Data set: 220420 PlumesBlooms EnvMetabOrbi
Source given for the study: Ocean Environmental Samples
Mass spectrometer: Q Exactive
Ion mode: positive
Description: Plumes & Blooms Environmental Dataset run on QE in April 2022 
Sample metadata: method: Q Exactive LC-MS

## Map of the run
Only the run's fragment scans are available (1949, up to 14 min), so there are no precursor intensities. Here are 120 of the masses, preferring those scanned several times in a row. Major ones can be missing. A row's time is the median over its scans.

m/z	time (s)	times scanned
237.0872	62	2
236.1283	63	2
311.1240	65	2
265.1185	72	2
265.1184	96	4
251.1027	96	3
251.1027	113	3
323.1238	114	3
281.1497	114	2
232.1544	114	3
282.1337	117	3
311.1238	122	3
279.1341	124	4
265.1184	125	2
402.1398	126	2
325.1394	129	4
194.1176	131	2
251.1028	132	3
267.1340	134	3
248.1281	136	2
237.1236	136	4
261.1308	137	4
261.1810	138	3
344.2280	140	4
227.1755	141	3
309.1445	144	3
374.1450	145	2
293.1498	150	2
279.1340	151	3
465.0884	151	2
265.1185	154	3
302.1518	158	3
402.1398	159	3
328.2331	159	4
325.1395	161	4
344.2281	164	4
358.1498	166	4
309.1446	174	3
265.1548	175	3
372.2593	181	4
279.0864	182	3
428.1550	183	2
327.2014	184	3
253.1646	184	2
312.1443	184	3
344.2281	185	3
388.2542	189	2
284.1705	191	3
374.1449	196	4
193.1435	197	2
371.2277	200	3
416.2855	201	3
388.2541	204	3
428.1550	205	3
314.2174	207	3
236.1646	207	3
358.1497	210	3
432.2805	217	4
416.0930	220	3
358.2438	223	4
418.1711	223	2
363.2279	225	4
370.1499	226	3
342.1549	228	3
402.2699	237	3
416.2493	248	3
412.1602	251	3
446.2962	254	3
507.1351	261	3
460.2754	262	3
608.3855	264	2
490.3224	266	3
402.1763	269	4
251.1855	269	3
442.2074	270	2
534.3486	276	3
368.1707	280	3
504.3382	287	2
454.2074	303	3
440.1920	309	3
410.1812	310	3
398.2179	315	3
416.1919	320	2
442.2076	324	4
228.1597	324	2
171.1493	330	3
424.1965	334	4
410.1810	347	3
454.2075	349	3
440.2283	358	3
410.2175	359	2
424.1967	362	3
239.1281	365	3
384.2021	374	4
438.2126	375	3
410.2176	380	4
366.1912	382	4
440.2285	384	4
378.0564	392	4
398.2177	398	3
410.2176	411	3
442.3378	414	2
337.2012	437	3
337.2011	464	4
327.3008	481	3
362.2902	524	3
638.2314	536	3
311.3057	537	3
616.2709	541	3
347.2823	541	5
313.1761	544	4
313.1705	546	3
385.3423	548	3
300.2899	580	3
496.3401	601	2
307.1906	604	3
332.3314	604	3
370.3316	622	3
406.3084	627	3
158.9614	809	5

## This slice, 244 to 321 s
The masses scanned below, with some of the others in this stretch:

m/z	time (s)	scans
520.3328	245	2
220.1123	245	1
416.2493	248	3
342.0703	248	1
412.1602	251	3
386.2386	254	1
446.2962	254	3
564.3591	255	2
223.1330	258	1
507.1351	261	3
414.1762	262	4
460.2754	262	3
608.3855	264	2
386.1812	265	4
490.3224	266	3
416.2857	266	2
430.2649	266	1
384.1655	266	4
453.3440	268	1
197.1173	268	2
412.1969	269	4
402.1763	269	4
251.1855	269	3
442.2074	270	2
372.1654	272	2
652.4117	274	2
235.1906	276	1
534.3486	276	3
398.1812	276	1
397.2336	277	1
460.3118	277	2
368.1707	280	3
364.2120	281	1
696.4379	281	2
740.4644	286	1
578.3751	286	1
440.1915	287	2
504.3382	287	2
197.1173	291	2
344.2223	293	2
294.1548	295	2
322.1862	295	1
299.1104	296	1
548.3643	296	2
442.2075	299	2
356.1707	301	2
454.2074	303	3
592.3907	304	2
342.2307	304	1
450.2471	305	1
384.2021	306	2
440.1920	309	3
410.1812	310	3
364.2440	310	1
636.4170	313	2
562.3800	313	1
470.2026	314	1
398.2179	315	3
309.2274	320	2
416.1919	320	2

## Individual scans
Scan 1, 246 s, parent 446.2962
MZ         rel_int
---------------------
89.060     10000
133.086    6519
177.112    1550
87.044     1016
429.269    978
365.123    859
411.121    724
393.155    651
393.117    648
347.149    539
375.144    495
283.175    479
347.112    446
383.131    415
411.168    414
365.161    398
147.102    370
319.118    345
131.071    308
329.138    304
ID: Likely formula C19H40O10 ([M+NH4]+, ion C19H44NO10+). Likely class: Organooxygen compounds.
Candidates for C19H40O10 [M+NH4]+, with the chance of each: 12% nonaethylene glycol monomethyl ether, COCCOCCOCCOCCOCCOCCOCCOCCOCCO; 3% CC(O)COCCOCCOCCOCCOCCOCCOCCOCCO; 85% something else
Annotated peaks: 429.269: C19H41O10+; 283.175: C12H27O7+; 177.112: C8H17O4+; 133.086: C6H13O3+; 89.060: C4H9O2+; 87.044: C4H7O2+

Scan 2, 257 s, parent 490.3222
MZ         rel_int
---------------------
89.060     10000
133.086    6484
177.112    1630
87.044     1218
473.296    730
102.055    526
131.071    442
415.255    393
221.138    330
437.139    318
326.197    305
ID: Likely formula C21H44O11 ([M+NH4]+, ion C21H48NO11+).
Annotated peaks: 473.296: C21H45O11+; 177.112: C8H17O4+; 133.086: C6H13O3+; 131.071: C6H11O3+; 89.060: C4H9O2+; 87.044: C4H7O2+

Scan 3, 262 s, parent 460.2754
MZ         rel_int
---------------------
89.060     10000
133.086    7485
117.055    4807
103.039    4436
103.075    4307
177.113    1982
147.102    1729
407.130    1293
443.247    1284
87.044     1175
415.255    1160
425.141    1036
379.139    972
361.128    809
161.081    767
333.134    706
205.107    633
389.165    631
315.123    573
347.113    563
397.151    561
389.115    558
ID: Likely formula C19H38O11 ([M+NH4]+, ion C19H42NO11+). Likely class: Carboxylic acids and derivatives.
Candidates for C19H38O11 [M+NH4]+, with the chance of each: 32% COC(=O)COCCOCCOCCOCCOCCOCCOCCOCCO; 11% O=C(O)CCOCCOCCOCCOCCOCCOCCOCCOCCO; 57% something else
Annotated peaks: 415.255: C18H39O10+; 205.107: C9H17O5+; 177.113: C8H17O4+; 161.081: C7H13O4+; 147.102: C7H15O3+; 133.086: C6H13O3+; 117.055: C5H9O3+; 103.075: C5H11O2+; 103.039: C4H7O3+; 89.060: C4H9O2+; 87.044: C4H7O2+

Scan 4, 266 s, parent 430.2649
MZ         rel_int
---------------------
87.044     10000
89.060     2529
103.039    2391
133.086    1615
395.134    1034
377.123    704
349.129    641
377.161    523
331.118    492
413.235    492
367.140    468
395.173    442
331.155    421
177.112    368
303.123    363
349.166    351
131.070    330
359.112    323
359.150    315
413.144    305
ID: Likely formula C18H36O10 ([M+NH4]+, ion C18H40NO10+).
Annotated peaks: 133.086: C6H13O3+; 103.039: C4H7O3+; 89.060: C4H9O2+; 87.044: C4H7O2+

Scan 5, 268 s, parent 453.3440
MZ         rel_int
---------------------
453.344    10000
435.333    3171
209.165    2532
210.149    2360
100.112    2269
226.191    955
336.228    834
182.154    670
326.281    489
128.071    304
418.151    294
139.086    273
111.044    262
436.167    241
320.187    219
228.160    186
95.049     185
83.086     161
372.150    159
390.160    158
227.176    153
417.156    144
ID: The ion is C24H45N4O4+.
Annotated peaks: 453.344: precursor; 435.333: C24H43N4O3+; 336.228: C18H30N3O3+; 326.281: C18H36N3O2+; 228.160: C12H22NO3+; 227.176: C12H23N2O2+; 226.191: C12H24N3O+; 210.149: C12H20NO2+; 209.165: C12H21N2O+; 182.154: C11H20NO+; 139.086: C7H11N2O+; 128.071: C6H10NO2+; 111.044: C6H7O2+; 100.112: C6H14N+; 95.049: C6H7O+; 83.086: C6H11+

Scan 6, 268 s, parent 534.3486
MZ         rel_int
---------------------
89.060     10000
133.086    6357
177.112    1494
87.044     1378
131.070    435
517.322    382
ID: Likely formula C23H48O12 ([M+NH4]+, ion C23H52NO12+).
Annotated peaks: 177.112: C8H17O4+; 133.086: C6H13O3+; 131.070: C6H11O3+; 89.060: C4H9O2+; 87.044: C4H7O2+

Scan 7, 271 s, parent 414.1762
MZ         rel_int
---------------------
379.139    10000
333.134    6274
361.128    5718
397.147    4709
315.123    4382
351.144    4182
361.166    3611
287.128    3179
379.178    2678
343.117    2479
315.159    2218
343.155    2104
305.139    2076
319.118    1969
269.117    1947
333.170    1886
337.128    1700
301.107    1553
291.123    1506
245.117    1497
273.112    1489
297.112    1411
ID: Likely formula C19H24O9 ([M+NH4]+, ion C19H28NO9+).
Annotated peaks: 379.139: C19H23O8+; 361.128: C19H21O7+; 351.144: C18H23O7+; 343.117: C19H19O6+; 337.128: C17H21O7+; 333.134: C18H21O6+; 319.118: C17H19O6+; 315.123: C18H19O5+; 305.139: C17H21O5+; 301.107: C17H17O5+; 297.112: C18H17O4+; 291.123: C16H19O5+; 287.128: C17H19O4+; 273.112: C16H17O4+; 269.117: C17H17O3+; 245.117: C15H17O3+

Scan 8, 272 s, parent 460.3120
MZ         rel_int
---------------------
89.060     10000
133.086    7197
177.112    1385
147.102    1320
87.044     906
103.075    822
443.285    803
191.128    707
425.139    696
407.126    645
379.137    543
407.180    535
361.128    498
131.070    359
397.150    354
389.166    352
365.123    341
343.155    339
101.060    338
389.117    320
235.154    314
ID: Likely formula C20H42O10 ([M+NH4]+, ion C20H46NO10+).
Annotated peaks: 443.285: C20H43O10+; 191.128: C9H19O4+; 177.112: C8H17O4+; 147.102: C7H15O3+; 133.086: C6H13O3+; 103.075: C5H11O2+; 89.060: C4H9O2+; 87.044: C4H7O2+

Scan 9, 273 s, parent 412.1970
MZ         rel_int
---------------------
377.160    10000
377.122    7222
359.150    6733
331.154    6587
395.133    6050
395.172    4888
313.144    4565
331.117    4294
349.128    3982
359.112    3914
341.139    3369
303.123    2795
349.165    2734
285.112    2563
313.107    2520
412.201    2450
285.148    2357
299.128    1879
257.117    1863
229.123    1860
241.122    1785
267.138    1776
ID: Likely formula C20H26O8 ([M+NH4]+, ion C20H30NO8+).
Annotated peaks: 412.201: precursor; 377.160: C20H25O7+; 359.150: C20H23O6+; 349.165: C19H25O6+; 349.128: C18H21O7+; 341.139: C20H21O5+; 331.154: C19H23O5+; 331.117: C18H19O6+; 313.144: C19H21O4+; 313.107: C18H17O5+; 303.123: C17H19O5+; 299.128: C18H19O4+; 285.148: C18H21O3+; 285.112: C17H17O4+; 267.138: C18H19O2+; 229.123: C15H17O2+

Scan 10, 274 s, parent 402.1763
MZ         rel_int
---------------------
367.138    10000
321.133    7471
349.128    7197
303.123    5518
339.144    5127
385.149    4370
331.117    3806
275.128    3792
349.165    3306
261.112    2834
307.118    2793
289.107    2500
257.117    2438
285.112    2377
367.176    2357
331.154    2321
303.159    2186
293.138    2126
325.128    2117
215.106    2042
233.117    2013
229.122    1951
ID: The ion is C18H28NO9+.
Annotated peaks: 385.149: C18H25O9+; 367.138: C18H23O8+; 349.128: C18H21O7+; 339.144: C17H23O7+; 331.117: C18H19O6+; 325.128: C16H21O7+; 321.133: C17H21O6+; 307.118: C16H19O6+; 303.123: C17H19O5+; 293.138: C16H21O5+; 289.107: C16H17O5+; 285.112: C17H17O4+; 275.128: C16H19O4+; 261.112: C15H17O4+; 257.117: C16H17O3+; 233.117: C14H17O3+; 229.122: C15H17O2+; 215.106: C14H15O2+

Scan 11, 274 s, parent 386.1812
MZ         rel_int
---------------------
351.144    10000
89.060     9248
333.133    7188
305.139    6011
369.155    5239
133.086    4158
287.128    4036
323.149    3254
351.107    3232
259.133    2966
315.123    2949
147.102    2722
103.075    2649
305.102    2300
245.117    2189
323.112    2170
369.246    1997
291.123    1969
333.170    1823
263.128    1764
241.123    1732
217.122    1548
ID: Likely formula C18H24O8 ([M+NH4]+, ion C18H28NO8+).
Annotated peaks: 369.155: C18H25O8+; 351.144: C18H23O7+; 333.133: C18H21O6+; 323.149: C17H23O6+; 323.112: C16H19O7+; 315.123: C18H19O5+; 305.139: C17H21O5+; 305.102: C16H17O6+; 291.123: C16H19O5+; 287.128: C17H19O4+; 263.128: C15H19O4+; 259.133: C16H19O3+; 245.117: C15H17O3+; 241.123: C16H17O2+; 217.122: C14H17O2+; 147.102: C7H15O3+; 133.086: C6H13O3+; 103.075: C5H11O2+; 89.060: C4H9O2+

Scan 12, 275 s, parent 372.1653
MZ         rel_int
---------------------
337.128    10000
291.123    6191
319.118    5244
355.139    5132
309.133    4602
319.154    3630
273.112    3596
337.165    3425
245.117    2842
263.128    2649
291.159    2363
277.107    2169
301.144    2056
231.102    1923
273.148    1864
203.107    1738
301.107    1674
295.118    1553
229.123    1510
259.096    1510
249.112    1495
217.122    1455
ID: Likely formula C17H22O8 ([M+NH4]+, ion C17H26NO8+).
Annotated peaks: 355.139: C17H23O8+; 337.128: C17H21O7+; 319.118: C17H19O6+; 309.133: C16H21O6+; 301.107: C17H17O5+; 295.118: C15H19O6+; 291.123: C16H19O5+; 277.107: C15H17O5+; 273.112: C16H17O4+; 263.128: C15H19O4+; 259.096: C15H15O4+; 249.112: C14H17O4+; 245.117: C15H17O3+; 231.102: C14H15O3+; 229.123: C15H17O2+; 217.122: C14H17O2+; 203.107: C13H15O2+

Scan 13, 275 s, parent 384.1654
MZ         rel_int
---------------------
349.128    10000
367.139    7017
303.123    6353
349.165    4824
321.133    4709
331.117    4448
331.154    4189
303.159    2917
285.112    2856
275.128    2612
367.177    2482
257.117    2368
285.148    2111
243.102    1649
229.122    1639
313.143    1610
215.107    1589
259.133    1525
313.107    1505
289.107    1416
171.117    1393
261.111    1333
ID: The ion is C18H26NO8+.
Annotated peaks: 367.139: C18H23O8+; 349.128: C18H21O7+; 331.117: C18H19O6+; 321.133: C17H21O6+; 313.107: C18H17O5+; 303.123: C17H19O5+; 289.107: C16H17O5+; 285.112: C17H17O4+; 275.128: C16H19O4+; 261.111: C15H17O4+; 259.133: C16H19O3+; 257.117: C16H17O3+; 243.102: C15H15O3+; 229.122: C15H17O2+; 215.107: C14H15O2+; 171.117: C13H15+

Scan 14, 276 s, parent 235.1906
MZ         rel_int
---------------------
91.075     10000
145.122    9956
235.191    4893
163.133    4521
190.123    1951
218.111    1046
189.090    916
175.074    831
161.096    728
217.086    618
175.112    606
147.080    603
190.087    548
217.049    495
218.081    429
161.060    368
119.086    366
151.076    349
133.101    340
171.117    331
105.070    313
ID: Likely formula C12H26O4 ([M+H]+, ion C12H27O4+).
Annotated peaks: 235.191: precursor; 163.133: C8H19O3+; 145.122: C8H17O2+; 91.075: C4H11O2+

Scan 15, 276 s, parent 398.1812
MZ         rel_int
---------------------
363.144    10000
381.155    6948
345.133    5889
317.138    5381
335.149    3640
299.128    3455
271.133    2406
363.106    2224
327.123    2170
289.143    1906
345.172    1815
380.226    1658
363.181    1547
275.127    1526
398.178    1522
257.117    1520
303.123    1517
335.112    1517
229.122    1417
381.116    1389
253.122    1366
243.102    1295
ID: Likely formula C19H24O8 ([M+NH4]+, ion C19H28NO8+).
Annotated peaks: 398.178: precursor; 381.155: C19H25O8+; 363.144: C19H23O7+; 345.133: C19H21O6+; 335.149: C18H23O6+; 335.112: C17H19O7+; 327.123: C19H19O5+; 317.138: C18H21O5+; 303.123: C17H19O5+; 299.128: C18H19O4+; 289.143: C17H21O4+; 275.127: C16H19O4+; 271.133: C17H19O3+; 257.117: C16H17O3+; 253.122: C17H17O2+; 229.122: C15H17O2+

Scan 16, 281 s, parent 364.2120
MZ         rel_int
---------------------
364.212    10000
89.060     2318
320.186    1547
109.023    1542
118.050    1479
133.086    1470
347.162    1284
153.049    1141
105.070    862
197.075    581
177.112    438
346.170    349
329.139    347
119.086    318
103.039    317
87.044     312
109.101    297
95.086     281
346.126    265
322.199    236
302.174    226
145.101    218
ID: Tentative composition C20H30NO5+.
Annotated peaks: 364.212: precursor; 320.186: C18H26NO4+; 145.101: C11H13+; 119.086: C9H11+; 118.050: C4H8NO3+; 109.101: C8H13+; 105.070: C8H9+; 103.039: C4H7O3+; 95.086: C7H11+; 87.044: C4H7O2+

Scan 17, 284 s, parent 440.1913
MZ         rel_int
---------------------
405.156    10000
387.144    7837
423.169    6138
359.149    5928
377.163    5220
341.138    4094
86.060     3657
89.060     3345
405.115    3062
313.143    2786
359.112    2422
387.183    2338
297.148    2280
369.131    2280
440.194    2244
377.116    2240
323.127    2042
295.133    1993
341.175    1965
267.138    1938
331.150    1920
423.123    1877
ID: The ion is C21H30NO9+.
Annotated peaks: 440.194: precursor; 387.144: C21H23O7+; 359.149: C20H23O6+; 341.138: C20H21O5+; 323.127: C20H19O4+; 313.143: C19H21O4+; 297.148: C19H21O3+; 295.133: C19H19O3+; 267.138: C18H19O2+; 89.060: C4H9O2+

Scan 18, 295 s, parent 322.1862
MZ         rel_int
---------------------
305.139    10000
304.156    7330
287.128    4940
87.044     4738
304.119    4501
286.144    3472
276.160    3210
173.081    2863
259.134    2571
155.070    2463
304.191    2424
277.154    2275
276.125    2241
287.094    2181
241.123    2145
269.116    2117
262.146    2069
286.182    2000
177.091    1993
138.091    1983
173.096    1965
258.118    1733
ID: Fragments with one fitting formula: 173.081 C8H13O4+, 87.044 C4H7O2+. No formula scored well. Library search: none.

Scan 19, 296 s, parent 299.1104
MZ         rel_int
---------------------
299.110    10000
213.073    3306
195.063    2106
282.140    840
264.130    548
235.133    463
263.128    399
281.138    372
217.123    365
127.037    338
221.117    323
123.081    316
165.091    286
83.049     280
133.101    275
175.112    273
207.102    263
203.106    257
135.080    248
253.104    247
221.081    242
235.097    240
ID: Tentative composition C12H20NaO7+.
Annotated peaks: 299.110: precursor; 253.104: C11H18NaO5+; 221.081: C12H13O4+; 213.073: C8H14NaO5+; 207.102: C12H15O3+; 195.063: C8H12NaO4+; 165.091: C10H13O2+; 135.080: C9H11O+; 133.101: C10H13+; 127.037: C4H8NaO3+; 123.081: C8H11O+; 83.049: C5H7O+

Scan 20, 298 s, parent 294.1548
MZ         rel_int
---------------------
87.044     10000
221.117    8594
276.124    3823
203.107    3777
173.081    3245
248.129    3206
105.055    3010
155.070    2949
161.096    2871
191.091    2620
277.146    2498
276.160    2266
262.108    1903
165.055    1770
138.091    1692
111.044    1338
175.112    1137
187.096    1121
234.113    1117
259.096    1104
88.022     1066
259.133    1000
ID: [M+NH4]+ of C12H20O7; best candidate, uncertain: 3R-[3R-(3R-Hydroxybutyryloxy)-butyryloxy)buteric acid, CC(O)CC(=O)OC(C)CC(=O)OC(C)CC(=O)O. A better scan would help confirm this.
Candidates for C12H20O7 [M+NH4]+, with the chance of each: 63% 3R-[3R-(3R-Hydroxybutyryloxy)-butyryloxy)buteric acid, CC(O)CC(=O)OC(C)CC(=O)OC(C)CC(=O)O; 37% something else
Annotated peaks: 191.091: C8H15O5+; 187.096: C9H15O4+; 173.081: C8H13O4+; 165.055: C9H9O3+; 161.096: C11H13O+; 155.070: C8H11O3+; 111.044: C6H7O2+; 105.055: C4H9O3+; 87.044: C4H7O2+

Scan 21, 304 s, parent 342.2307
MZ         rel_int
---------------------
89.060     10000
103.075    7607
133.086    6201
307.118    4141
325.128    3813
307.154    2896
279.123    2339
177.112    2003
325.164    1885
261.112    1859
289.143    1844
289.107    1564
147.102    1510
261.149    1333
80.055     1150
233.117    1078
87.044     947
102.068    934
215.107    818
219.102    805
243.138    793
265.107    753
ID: Fragments with one fitting formula: 133.086 C6H13O3+, 103.075 C5H11O2+, 89.060 C4H9O2+, 87.044 C4H7O2+. Possible markers: 133.086 (polyethylene glycol unit), 89.060 (polyethylene glycol unit). No formula scored well. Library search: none.

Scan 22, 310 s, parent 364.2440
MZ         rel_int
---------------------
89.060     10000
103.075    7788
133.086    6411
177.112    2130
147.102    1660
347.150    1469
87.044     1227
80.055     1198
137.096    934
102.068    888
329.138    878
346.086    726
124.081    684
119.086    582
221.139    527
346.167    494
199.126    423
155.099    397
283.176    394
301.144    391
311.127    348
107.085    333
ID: Fragments with one fitting formula: 147.102 C7H15O3+, 137.096 C9H13O+, 133.086 C6H13O3+, 119.086 C9H11+, 103.075 C5H11O2+, 89.060 C4H9O2+, 87.044 C4H7O2+. Possible markers: 133.086 (polyethylene glycol unit), 89.060 (polyethylene glycol unit). Formula candidates: C16H34N3O6+, score 0.27. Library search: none.

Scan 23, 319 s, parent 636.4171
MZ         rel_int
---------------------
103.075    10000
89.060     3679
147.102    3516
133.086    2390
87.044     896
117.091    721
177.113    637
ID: Likely formula C28H58O14 ([M+NH4]+, ion C28H62NO14+).
Candidates for C28H58O14 [M+NH4]+, with the chance of each: 49% COCCOCCOCCOCCOCCOCCOCCOCCOCCOCCOCCOCCOCCOC; 51% something else
Annotated peaks: 177.113: C8H17O4+; 147.102: C7H15O3+; 133.086: C6H13O3+; 117.091: C6H13O2+; 103.075: C5H11O2+; 89.060: C4H9O2+; 87.044: C4H7O2+

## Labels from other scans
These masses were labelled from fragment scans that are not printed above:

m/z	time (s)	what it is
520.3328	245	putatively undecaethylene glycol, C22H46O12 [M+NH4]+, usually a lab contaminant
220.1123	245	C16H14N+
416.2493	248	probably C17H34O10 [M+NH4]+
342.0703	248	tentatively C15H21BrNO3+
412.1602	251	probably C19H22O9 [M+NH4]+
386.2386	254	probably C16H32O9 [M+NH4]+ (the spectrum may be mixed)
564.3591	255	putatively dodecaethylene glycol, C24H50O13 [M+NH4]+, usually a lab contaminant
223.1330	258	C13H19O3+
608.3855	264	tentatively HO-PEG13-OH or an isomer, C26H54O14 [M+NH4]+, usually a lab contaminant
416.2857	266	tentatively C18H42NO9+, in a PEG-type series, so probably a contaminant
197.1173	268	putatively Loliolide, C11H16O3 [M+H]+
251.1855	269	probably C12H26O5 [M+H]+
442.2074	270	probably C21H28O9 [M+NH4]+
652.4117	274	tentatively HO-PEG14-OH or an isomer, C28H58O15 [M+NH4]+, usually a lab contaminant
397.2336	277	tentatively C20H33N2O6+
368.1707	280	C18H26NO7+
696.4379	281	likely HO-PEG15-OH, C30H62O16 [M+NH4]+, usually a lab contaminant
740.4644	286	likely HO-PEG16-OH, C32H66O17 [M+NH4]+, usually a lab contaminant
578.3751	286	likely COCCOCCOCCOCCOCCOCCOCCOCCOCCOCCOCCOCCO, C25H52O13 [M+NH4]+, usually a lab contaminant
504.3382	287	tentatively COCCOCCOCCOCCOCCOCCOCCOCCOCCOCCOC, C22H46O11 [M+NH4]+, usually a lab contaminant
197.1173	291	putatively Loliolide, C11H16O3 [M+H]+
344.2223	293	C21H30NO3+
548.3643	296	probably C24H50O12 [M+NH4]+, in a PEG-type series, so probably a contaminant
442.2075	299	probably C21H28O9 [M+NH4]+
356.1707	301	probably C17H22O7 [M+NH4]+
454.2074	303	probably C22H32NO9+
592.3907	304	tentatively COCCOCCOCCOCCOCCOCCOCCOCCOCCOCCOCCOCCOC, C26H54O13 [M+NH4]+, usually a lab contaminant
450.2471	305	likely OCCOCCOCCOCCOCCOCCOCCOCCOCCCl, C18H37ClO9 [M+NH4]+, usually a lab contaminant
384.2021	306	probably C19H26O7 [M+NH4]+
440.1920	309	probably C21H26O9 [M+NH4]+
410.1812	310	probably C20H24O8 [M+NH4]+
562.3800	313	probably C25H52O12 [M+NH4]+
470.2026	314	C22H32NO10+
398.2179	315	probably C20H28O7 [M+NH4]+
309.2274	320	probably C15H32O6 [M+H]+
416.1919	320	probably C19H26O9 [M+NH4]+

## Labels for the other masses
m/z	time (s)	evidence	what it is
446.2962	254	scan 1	probably C19H40O10 [M+NH4]+, in a PEG-type series, so probably a contaminant
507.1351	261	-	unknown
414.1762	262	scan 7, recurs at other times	probably C19H24O9 [M+NH4]+ (perhaps background, or a peak's tail)
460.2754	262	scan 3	probably C19H38O11 [M+NH4]+
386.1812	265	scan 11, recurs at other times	probably C18H24O8 [M+NH4]+ (perhaps background, or a peak's tail)
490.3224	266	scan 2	probably C21H44O11 [M+NH4]+, in a PEG-type series, so probably a contaminant
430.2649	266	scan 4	probably C18H36O10 [M+NH4]+
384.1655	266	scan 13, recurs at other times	C18H26NO8+ (perhaps background, or a peak's tail)
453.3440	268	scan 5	C24H45N4O4+
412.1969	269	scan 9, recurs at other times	probably C20H26O8 [M+NH4]+ (perhaps background, or a peak's tail)
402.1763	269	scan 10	C18H28NO9+
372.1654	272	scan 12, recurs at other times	probably C17H22O8 [M+NH4]+ (perhaps background, or a peak's tail)
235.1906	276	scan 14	probably C12H26O4 [M+H]+
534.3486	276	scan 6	probably C23H48O12 [M+NH4]+, in a PEG-type series, so probably a contaminant
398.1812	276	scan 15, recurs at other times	probably C19H24O8 [M+NH4]+ (perhaps background, or a peak's tail)
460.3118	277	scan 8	probably C20H42O10 [M+NH4]+, in a PEG-type series, so probably a contaminant
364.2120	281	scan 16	tentatively C20H30NO5+
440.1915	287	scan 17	C21H30NO9+
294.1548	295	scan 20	tentatively 3R-[3R-(3R-Hydroxybutyryloxy)-butyryloxy)buteric acid, C12H20O7 [M+NH4]+
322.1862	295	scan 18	unknown
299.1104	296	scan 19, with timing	probably [M+Na]+ of the molecule that gives 294.1548 (C12H20O7)
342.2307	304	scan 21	unknown
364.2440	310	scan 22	unknown
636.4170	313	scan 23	probably C28H58O14 [M+NH4]+, in a PEG-type series, so probably a contaminant

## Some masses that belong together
- At 295 s, 2 masses probably come from one molecule, tentatively 3R-[3R-(3R-Hydroxybutyryloxy)-butyryloxy)buteric acid (C12H20O7): 294.1548 [M+NH4]+ and 299.1104 [M+Na]+.